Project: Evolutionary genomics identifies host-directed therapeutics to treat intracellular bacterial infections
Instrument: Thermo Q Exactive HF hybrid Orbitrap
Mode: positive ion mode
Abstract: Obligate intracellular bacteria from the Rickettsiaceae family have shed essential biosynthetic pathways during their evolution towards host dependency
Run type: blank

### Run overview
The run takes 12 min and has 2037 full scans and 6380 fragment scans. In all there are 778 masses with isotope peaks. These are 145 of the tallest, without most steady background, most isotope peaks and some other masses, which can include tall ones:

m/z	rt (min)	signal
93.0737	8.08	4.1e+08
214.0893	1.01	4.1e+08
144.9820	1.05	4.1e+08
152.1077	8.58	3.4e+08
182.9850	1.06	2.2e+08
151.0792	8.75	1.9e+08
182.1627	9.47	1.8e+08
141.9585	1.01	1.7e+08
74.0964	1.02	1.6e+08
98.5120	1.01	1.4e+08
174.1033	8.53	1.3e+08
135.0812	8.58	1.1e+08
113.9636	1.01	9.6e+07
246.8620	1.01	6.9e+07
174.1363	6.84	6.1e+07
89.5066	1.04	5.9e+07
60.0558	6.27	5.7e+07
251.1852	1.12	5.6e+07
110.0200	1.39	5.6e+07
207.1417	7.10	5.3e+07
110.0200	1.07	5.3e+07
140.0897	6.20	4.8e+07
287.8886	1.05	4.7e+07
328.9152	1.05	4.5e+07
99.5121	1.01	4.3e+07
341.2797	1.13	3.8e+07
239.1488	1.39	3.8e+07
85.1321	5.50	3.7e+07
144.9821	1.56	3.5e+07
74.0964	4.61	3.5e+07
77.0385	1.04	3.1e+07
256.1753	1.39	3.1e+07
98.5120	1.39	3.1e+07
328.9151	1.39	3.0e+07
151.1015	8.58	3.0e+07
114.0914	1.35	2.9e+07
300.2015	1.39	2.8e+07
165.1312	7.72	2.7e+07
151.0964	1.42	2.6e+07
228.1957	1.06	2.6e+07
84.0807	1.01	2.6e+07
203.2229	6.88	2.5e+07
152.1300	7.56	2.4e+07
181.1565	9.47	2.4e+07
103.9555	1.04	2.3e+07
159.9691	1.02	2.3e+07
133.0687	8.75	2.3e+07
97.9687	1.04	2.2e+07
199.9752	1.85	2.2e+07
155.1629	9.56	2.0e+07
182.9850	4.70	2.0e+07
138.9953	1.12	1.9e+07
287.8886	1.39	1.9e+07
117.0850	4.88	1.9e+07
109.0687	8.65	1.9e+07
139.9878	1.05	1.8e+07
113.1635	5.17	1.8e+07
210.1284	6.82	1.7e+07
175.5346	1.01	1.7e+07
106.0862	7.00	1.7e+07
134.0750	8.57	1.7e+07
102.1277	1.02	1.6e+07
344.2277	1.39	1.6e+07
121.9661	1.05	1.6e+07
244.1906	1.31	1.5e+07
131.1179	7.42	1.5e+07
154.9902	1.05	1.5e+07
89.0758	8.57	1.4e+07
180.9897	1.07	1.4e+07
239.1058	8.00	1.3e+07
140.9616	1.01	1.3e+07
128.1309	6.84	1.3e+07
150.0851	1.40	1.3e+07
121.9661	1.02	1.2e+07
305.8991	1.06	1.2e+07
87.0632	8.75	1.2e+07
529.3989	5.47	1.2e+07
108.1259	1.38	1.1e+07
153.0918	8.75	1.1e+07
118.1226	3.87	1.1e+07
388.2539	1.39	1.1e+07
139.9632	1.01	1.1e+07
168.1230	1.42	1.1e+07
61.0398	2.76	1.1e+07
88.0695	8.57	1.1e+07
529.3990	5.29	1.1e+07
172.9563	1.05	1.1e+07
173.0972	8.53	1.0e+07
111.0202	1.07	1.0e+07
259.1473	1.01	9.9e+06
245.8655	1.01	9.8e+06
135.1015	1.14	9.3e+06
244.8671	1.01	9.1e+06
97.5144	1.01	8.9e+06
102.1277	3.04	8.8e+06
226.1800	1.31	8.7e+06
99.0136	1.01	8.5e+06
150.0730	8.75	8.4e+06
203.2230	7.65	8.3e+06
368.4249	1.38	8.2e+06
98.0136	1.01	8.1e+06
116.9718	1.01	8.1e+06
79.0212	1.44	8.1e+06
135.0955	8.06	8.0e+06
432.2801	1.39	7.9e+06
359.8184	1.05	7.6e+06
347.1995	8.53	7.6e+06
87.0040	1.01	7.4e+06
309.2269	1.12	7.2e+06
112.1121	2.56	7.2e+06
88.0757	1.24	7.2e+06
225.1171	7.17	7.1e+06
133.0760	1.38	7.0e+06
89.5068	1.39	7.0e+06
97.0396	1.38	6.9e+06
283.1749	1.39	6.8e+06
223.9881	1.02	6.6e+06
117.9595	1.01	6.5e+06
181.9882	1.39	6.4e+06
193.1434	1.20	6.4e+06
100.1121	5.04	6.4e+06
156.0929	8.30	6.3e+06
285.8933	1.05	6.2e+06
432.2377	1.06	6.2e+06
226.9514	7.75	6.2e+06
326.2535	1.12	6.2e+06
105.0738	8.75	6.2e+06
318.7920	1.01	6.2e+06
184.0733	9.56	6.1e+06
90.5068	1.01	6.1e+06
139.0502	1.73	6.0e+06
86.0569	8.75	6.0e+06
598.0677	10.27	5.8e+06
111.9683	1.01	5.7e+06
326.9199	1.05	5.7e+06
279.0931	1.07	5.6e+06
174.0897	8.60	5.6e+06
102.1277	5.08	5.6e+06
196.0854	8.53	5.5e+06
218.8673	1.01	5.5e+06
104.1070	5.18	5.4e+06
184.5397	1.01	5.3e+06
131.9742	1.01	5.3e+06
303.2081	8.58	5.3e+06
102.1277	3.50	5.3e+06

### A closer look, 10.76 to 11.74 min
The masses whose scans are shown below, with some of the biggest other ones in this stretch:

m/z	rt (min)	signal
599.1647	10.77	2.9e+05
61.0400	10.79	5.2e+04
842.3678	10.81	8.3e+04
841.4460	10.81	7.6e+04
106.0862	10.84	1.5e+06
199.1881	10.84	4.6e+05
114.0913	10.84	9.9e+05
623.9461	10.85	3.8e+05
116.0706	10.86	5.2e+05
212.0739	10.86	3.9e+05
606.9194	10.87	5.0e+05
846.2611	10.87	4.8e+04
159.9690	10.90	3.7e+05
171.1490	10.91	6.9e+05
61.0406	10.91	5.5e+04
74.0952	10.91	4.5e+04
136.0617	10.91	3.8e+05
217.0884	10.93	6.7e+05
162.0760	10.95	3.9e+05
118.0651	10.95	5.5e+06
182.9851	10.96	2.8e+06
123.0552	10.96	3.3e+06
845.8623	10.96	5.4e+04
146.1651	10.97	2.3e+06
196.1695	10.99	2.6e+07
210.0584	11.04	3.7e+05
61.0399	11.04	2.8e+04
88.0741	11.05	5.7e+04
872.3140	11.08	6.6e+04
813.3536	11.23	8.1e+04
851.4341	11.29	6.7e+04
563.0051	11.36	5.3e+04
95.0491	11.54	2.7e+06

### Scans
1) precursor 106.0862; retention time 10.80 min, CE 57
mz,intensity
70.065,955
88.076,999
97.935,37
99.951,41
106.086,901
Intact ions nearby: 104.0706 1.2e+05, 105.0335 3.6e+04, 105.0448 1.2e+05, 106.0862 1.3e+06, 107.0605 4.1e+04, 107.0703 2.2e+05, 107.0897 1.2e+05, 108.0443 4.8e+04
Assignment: C4H12NO2+; most likely C4H11NO2 as [M+H]+. No structure assigned.
Candidates for C4H11NO2 [M+H]+, with the chance of each: 0.07 Diethanolamine, OCCNCCO | 0.07 1-[hydroxy(methyl)amino]propan-2-ol, CC(O)CN(C)O | 0.05 1-aminobutane-1,3-diol, CC(O)CC(N)O | 0.04 1-(methylamino)propane-2,2-diol, CNCC(C)(O)O | 0.03 2-(methylamino)propane-1,1-diol, CNC(C)C(O)O | 0.74 none of these
Peaks: 106.086 precursor | 88.076 C4H10NO+ | 70.065 C4H8N+

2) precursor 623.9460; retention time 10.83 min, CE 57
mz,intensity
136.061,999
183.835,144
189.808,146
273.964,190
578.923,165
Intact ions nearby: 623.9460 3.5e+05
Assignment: Likely inorganic or metal-containing ion.

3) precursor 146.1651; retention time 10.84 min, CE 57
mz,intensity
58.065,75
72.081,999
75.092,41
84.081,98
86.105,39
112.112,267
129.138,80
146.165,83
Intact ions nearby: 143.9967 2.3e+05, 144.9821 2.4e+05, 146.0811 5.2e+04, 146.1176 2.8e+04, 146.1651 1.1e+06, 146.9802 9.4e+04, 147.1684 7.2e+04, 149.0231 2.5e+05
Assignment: C7H19N3, seen as [M+H]+. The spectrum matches spermidine, NCCCCNCCCN (MSI level 2). A positional isomer or stereoisomer could give the same spectrum. Belongs to Organonitrogen compounds.
Peaks: 146.165 precursor | 129.138 C7H17N2+ | 75.092 C3H11N2+ | 72.081 C4H10N+ from *CCCCN | 58.065 C3H8N+

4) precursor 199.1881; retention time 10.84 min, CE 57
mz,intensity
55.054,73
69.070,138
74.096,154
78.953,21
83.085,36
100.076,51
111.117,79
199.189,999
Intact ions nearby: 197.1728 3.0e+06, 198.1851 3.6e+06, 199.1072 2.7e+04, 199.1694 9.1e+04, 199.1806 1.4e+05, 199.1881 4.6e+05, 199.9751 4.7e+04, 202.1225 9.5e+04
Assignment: Low-mass fragments fit 74.096 C4H12N+.

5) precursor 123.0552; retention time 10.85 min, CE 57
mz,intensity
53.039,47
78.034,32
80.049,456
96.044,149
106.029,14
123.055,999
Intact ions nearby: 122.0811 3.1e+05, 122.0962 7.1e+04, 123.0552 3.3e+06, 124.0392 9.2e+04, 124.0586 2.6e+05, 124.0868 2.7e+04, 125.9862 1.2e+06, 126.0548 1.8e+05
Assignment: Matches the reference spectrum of Nicotinamide. Formula C6H6N2O, ion [M+H]+, structure NC(=O)c1cccnc1. Belongs to Pyridines and derivatives.
Peaks: 123.055 precursor | 106.029 C6H4NO+ | 96.044 C5H6NO+ | 80.049 C5H6N+ | 78.034 C5H4N+ | 53.039 C4H5+

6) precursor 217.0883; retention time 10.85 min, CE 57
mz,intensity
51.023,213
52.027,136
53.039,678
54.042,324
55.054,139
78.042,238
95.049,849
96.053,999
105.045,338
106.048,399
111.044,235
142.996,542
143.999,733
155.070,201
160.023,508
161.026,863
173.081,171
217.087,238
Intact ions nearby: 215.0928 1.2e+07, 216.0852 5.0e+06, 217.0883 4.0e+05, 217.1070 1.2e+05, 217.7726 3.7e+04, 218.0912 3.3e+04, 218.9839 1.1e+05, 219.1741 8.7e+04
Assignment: Probably not a sample metabolite as such: magnesium adduct ion, MgC4H16N3O4Na+.

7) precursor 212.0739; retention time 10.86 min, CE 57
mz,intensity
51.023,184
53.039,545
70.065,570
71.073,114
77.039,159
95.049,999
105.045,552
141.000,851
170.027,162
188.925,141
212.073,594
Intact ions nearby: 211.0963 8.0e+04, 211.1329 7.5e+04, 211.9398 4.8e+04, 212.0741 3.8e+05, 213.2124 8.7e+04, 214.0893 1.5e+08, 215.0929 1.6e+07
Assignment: Likely 1-(benzenesulfonyl)pyrrolidine, O=S(=O)(c1ccccc1)N1CCCC1 (C10H13NO2S, [M+H]+). Likely class: Benzene and substituted derivatives.
Candidates for C10H13NO2S [M+H]+, with the chance of each: 0.77 1-(benzenesulfonyl)pyrrolidine, O=S(=O)(c1ccccc1)N1CCCC1 | 0.23 none of these
Peaks: 212.073 precursor | 170.027 C7H8NO2S+ | 141.000 C6H5O2S+ from *S(=O)(=O)c1ccccc1 | 95.049 C6H7O+ | 77.039 C6H5+ phenyl | 70.065 C4H8N+ pyrrolinium (proline/pyrrolidine immonium) | 53.039 C4H5+ | 51.023 C4H3+

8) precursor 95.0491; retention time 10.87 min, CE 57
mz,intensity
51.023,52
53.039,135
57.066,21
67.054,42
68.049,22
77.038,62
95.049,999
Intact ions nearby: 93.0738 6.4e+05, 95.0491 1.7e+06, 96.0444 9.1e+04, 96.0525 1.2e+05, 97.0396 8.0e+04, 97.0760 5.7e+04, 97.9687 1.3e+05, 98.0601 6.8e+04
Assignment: The ion is C6H7O+.
Peaks: 95.049 precursor | 77.038 C6H5+ | 67.054 C5H7+ | 53.039 C4H5+ | 51.023 C4H3+

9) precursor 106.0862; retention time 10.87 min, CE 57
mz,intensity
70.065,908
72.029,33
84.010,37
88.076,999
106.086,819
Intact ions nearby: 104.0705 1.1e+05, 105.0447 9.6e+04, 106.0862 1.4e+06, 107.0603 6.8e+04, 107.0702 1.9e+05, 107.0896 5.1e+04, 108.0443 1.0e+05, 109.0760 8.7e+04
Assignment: C4H12NO2+; most likely C4H11NO2 as [M+H]+. No structure assigned.
Candidates for C4H11NO2 [M+H]+, with the chance of each: 0.07 Diethanolamine, OCCNCCO | 0.07 1-[hydroxy(methyl)amino]propan-2-ol, CC(O)CN(C)O | 0.05 1-aminobutane-1,3-diol, CC(O)CC(N)O | 0.04 1-(methylamino)propane-2,2-diol, CNCC(C)(O)O | 0.03 2-(methylamino)propane-1,1-diol, CNC(C)C(O)O | 0.74 none of these
Peaks: 106.086 precursor | 88.076 C4H10NO+ | 70.065 C4H8N+

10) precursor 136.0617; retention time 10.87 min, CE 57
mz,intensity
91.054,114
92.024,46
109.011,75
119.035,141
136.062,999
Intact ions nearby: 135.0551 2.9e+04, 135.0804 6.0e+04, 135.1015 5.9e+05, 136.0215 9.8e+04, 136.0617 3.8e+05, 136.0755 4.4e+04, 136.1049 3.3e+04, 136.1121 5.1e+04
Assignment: The ion is C5H6N5+.

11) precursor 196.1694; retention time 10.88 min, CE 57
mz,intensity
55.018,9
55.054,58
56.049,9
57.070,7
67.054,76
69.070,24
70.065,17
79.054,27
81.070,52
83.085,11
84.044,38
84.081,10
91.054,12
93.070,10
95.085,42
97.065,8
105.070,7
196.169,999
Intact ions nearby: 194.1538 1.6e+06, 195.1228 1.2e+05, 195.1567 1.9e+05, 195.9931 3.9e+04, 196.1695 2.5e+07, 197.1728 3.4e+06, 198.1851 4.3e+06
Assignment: C12H22NO+; most likely C12H21NO as [M+H]+. No structure assigned.
Candidates for C12H21NO [M+H]+, with the chance of each: 0.17 5-[(E)-oct-1-enyl]pyrrolidin-2-one, CCCCCCC=CC1CCC(=O)N1 | 0.83 none of these
Peaks: 196.169 precursor | 105.070 C8H9+ | 97.065 C6H9O+ | 95.085 C7H11+ | 93.070 C7H9+ | 91.054 C7H7+ | 84.081 C5H10N+ | 84.044 C4H6NO+ | 83.085 C6H11+ | 81.070 C6H9+ | 79.054 C6H7+ | 70.065 C4H8N+ | 69.070 C5H9+ | 67.054 C5H7+ | 57.070 C4H9+ | 56.049 C3H6N+ | 55.054 C4H7+ | 55.018 C3H3O+

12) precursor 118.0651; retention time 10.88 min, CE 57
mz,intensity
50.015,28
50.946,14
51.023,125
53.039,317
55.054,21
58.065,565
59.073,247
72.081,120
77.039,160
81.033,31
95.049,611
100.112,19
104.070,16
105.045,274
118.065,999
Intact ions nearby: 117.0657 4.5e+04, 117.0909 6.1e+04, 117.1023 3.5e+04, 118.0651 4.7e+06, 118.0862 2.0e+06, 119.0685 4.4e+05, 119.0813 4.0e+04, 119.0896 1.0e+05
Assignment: The ion is C8H8N+.

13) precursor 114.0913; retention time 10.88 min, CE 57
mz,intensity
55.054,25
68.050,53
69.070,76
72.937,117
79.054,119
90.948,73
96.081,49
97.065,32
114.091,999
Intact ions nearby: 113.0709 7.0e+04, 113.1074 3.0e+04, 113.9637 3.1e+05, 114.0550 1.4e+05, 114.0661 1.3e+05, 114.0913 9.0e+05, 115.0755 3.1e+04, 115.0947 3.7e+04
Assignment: C6H12NO+; most likely C6H11NO as [M+H]+. No structure assigned.
Candidates, with the chance of each: 0.30 Caprolactam, OC1=NCCCCC1 as [M+H]+ | 0.06 Aminocaproic acid, NCCCCCC(=O)O as [M+H-H2O]+ | 0.64 none of these
Peaks: 114.091 precursor | 97.065 C6H9O+ | 96.081 C6H10N+ | 79.054 C6H7+ | 69.070 C5H9+ | 68.050 C4H6N+ | 55.054 C4H7+

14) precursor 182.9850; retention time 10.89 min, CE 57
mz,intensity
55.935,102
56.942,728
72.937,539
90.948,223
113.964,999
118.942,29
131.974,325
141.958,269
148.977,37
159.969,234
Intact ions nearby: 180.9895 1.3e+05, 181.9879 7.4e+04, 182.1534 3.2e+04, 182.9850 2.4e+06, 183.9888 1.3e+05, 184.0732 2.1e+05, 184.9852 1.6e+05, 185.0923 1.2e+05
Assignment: Likely inorganic or metal-containing ion.

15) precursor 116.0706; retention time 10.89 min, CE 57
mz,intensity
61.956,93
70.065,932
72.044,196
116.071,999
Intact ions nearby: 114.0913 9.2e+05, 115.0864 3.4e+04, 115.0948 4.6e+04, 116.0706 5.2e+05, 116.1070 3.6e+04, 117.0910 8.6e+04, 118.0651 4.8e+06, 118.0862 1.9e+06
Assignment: C5H10NO2+; most likely C5H9NO2 as [M+H]+. No structure assigned. Likely class: Carboxylic acids and derivatives.
Candidates for C5H9NO2 [M+H]+, with the chance of each: 0.17 Proline, O=C(O)C1CCCN1 | 0.83 none of these
Peaks: 116.071 precursor | 72.044 C3H6NO+ | 70.065 C4H8N+

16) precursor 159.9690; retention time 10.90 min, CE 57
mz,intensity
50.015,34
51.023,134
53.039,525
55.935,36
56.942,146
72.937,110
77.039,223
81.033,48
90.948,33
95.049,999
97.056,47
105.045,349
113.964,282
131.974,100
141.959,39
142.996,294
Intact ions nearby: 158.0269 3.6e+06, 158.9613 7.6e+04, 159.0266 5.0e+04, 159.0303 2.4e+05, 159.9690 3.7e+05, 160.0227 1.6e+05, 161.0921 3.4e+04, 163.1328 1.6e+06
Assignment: Probably not a sample metabolite as such: iron adduct ion, FeC3H6NO3+. This scan alone may not settle the call.

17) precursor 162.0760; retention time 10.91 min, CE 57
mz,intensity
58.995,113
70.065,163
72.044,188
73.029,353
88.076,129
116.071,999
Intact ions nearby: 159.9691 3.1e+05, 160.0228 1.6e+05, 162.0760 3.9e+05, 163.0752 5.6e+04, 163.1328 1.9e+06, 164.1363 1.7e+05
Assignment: C6H12NO4+; most likely C6H11NO4 as [M+H]+. No structure assigned. Likely class: Carboxylic acids and derivatives.
Peaks: 116.071 C5H10NO2+ | 88.076 C4H10NO+ | 73.029 C3H5O2+ | 72.044 C3H6NO+ | 70.065 C4H8N+

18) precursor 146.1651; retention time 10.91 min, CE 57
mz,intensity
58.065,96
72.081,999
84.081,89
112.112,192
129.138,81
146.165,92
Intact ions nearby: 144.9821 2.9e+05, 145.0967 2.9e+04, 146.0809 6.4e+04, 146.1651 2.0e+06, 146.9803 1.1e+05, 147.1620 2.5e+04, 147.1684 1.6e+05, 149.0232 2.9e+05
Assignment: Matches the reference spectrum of spermidine. Formula C7H19N3, ion [M+H]+, structure NCCCCNCCCN. A positional isomer or stereoisomer could give the same spectrum. Belongs to Organonitrogen compounds.
Peaks: 146.165 precursor | 129.138 C7H17N2+ | 72.081 C4H10N+ from *CCCCN | 58.065 C3H8N+

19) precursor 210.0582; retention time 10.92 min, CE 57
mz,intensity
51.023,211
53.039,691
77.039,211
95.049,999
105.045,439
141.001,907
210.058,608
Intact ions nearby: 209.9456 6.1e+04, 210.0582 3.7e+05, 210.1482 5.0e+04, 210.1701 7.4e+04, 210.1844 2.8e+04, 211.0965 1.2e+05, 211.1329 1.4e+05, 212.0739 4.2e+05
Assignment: The ion is C10H12NO2S+. Likely class: Benzene and substituted derivatives.
Peaks: 210.058 precursor | 141.001 C6H5O2S+ | 95.049 C6H7O+ | 77.039 C6H5+ | 53.039 C4H5+ | 51.023 C4H3+

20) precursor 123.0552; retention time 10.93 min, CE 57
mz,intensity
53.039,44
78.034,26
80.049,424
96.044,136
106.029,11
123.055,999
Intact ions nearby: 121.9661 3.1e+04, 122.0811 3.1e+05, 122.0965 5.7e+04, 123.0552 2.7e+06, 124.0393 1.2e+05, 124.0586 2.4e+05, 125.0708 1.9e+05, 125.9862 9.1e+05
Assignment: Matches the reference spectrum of Nicotinamide. Formula C6H6N2O, ion [M+H]+, structure NC(=O)c1cccnc1. Compound class: Organoheterocyclic compounds / Pyridines and derivatives.
Peaks: 123.055 precursor | 106.029 C6H4NO+ | 96.044 C5H6NO+ | 80.049 C5H6N+ | 78.034 C5H4N+ | 53.039 C4H5+

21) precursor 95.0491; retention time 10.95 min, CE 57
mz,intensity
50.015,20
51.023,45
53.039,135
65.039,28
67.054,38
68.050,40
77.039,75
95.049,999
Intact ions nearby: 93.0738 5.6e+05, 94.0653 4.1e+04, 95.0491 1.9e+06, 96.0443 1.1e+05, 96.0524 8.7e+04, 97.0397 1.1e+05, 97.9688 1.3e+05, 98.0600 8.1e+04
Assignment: The ion is C6H7O+.
Peaks: 95.049 precursor | 77.039 C6H5+ | 67.054 C5H7+ | 65.039 C5H5+ | 53.039 C4H5+ | 51.023 C4H3+ | 50.015 C4H2+•

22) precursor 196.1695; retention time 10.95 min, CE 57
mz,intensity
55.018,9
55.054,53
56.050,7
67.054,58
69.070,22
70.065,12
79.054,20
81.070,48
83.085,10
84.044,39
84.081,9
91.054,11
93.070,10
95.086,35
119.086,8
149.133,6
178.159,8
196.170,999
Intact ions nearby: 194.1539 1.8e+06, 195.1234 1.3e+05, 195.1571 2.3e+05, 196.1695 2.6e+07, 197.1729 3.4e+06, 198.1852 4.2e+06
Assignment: C12H22NO+; most likely C12H21NO as [M+H]+. No structure assigned.
Candidates for C12H21NO [M+H]+, with the chance of each: 0.16 5-[(E)-oct-1-enyl]pyrrolidin-2-one, CCCCCCC=CC1CCC(=O)N1 | 0.84 none of these
Peaks: 196.170 precursor | 178.159 C12H20N+ | 149.133 C11H17+ | 119.086 C9H11+ | 95.086 C7H11+ | 93.070 C7H9+ | 91.054 C7H7+ | 84.081 C5H10N+ | 84.044 C4H6NO+ | 83.085 C6H11+ | 81.070 C6H9+ | 79.054 C6H7+ | 70.065 C4H8N+ | 69.070 C5H9+ | 67.054 C5H7+ | 56.050 C3H6N+ | 55.054 C4H7+ | 55.018 C3H3O+

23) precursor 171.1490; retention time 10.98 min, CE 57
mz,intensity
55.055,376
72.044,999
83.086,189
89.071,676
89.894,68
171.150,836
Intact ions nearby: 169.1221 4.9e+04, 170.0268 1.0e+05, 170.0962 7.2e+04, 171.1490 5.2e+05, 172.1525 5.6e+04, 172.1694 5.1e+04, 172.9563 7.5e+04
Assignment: C9H19N2O+; most likely C9H18N2O as [M+H]+. No structure assigned.
Candidates for C9H18N2O [M+H]+, with the chance of each: 0.29 3-Cyclohexyl-1,1-dimethylurea, CN(C)C(=O)NC1CCCCC1 | 0.71 none of these
Peaks: 171.150 precursor | 89.071 C3H9N2O+ | 83.086 C6H11+ | 72.044 C3H6NO+ | 55.055 C4H7+

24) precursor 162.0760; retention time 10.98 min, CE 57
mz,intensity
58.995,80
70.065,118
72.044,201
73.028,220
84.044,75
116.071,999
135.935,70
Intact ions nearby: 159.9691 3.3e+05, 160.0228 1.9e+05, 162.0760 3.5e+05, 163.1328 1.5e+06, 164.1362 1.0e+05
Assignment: C6H12NO4+; most likely C6H11NO4 as [M+H]+. No structure assigned. Likely class: Carboxylic acids and derivatives.
Peaks: 116.071 C5H10NO2+ | 84.044 C4H6NO+ | 73.028 C3H5O2+ | 72.044 C3H6NO+ | 70.065 C4H8N+

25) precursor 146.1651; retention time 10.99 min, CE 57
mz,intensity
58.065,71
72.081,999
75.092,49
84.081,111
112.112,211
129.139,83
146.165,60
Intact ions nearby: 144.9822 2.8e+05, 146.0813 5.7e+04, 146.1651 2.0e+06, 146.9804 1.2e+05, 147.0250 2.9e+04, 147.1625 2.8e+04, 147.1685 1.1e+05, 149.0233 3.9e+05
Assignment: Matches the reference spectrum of spermidine. Formula C7H19N3, ion [M+H]+, structure NCCCCNCCCN. A positional isomer or stereoisomer could give the same spectrum. Belongs to Organic nitrogen compounds / Organonitrogen compounds.
Peaks: 146.165 precursor | 129.139 C7H17N2+ | 75.092 C3H11N2+ | 72.081 C4H10N+ from *CCCCN | 58.065 C3H8N+

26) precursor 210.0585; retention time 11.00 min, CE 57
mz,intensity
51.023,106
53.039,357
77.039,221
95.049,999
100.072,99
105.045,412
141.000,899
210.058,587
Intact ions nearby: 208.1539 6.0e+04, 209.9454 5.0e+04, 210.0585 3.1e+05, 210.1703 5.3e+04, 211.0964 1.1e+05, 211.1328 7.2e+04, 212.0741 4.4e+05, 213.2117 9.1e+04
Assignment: The ion is C10H12NO2S+. Likely class: Benzene and substituted derivatives.
Peaks: 210.058 precursor | 141.000 C6H5O2S+ | 95.049 C6H7O+ | 77.039 C6H5+ | 53.039 C4H5+ | 51.023 C4H3+

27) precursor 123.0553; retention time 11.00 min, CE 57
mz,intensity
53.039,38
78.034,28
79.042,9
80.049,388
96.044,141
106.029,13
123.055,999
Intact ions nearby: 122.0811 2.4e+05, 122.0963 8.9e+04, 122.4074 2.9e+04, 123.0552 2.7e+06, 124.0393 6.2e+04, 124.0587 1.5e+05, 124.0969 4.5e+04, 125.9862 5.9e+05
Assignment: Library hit: Nicotinamide; C6H6N2O; [M+H]+; NC(=O)c1cccnc1. Regioisomers cannot be ruled out by MS2. Compound class: Organoheterocyclic compounds > Pyridines and derivatives.
Peaks: 123.055 precursor | 106.029 C6H4NO+ | 96.044 C5H6NO+ | 80.049 C5H6N+ | 78.034 C5H4N+ | 53.039 C4H5+

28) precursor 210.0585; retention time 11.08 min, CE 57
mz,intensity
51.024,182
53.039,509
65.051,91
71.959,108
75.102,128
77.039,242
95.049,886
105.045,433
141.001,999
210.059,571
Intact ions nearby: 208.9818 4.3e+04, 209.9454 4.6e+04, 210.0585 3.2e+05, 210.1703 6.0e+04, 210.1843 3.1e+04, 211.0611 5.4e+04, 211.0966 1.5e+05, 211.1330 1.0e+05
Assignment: The ion is C10H12NO2S+. Likely class: Benzene and substituted derivatives.
Peaks: 210.059 precursor | 141.001 C6H5O2S+ | 95.049 C6H7O+ | 77.039 C6H5+ | 53.039 C4H5+ | 51.024 C4H3+

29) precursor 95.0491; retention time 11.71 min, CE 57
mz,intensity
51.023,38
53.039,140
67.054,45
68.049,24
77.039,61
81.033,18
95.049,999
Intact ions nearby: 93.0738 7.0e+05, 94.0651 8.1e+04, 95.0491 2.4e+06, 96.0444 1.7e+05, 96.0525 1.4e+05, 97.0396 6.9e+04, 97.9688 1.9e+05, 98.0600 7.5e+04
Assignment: The ion is C6H7O+.
Peaks: 95.049 precursor | 81.033 C5H5O+ | 77.039 C6H5+ | 67.054 C5H7+ | 53.039 C4H5+ | 51.023 C4H3+

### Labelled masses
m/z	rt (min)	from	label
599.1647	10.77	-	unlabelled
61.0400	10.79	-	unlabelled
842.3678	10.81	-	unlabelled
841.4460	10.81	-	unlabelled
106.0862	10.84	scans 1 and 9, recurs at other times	probably C4H11NO2 [M+H]+ (perhaps background, or a peak's tail)
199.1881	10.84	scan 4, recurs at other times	unlabelled (perhaps background, or a peak's tail)
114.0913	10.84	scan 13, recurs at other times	probably C6H11NO [M+H]+ (perhaps background, or a peak's tail)
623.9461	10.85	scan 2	probably an inorganic or metal-containing ion
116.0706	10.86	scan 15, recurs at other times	probably C5H9NO2 [M+H]+ (perhaps background, or a peak's tail)
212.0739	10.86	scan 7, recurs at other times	likely 1-(benzenesulfonyl)pyrrolidine, C10H13NO2S [M+H]+ (perhaps background, or a peak's tail)
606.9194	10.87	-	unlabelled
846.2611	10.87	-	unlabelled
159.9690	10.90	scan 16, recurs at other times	probably an iron adduct ion (perhaps background, or a peak's tail)
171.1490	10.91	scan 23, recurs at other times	probably C9H18N2O [M+H]+ (perhaps background, or a peak's tail)
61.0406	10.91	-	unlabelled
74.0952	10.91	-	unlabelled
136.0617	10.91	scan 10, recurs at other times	probably C5H6N5+ (perhaps background, or a peak's tail)
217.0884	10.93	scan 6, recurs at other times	probably a magnesium adduct ion (perhaps background, or a peak's tail)
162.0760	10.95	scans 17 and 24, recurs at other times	probably C6H11NO4 [M+H]+ (perhaps background, or a peak's tail)
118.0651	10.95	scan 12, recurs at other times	probably C8H8N+ (perhaps background, or a peak's tail)
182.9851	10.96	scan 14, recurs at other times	probably an inorganic or metal-containing ion (perhaps background, or a peak's tail)
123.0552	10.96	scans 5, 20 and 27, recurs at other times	putatively Nicotinamide, C6H6N2O [M+H]+ (perhaps background, or a peak's tail)
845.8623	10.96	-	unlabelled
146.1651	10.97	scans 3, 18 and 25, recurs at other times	putatively spermidine, C7H19N3 [M+H]+ (perhaps background, or a peak's tail)
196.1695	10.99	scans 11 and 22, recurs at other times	probably C12H21NO [M+H]+ (perhaps background, or a peak's tail)
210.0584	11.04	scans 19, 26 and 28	C10H12NO2S+
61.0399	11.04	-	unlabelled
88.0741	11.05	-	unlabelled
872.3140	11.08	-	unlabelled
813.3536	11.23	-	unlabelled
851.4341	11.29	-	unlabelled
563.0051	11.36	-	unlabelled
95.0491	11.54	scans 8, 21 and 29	C6H7O+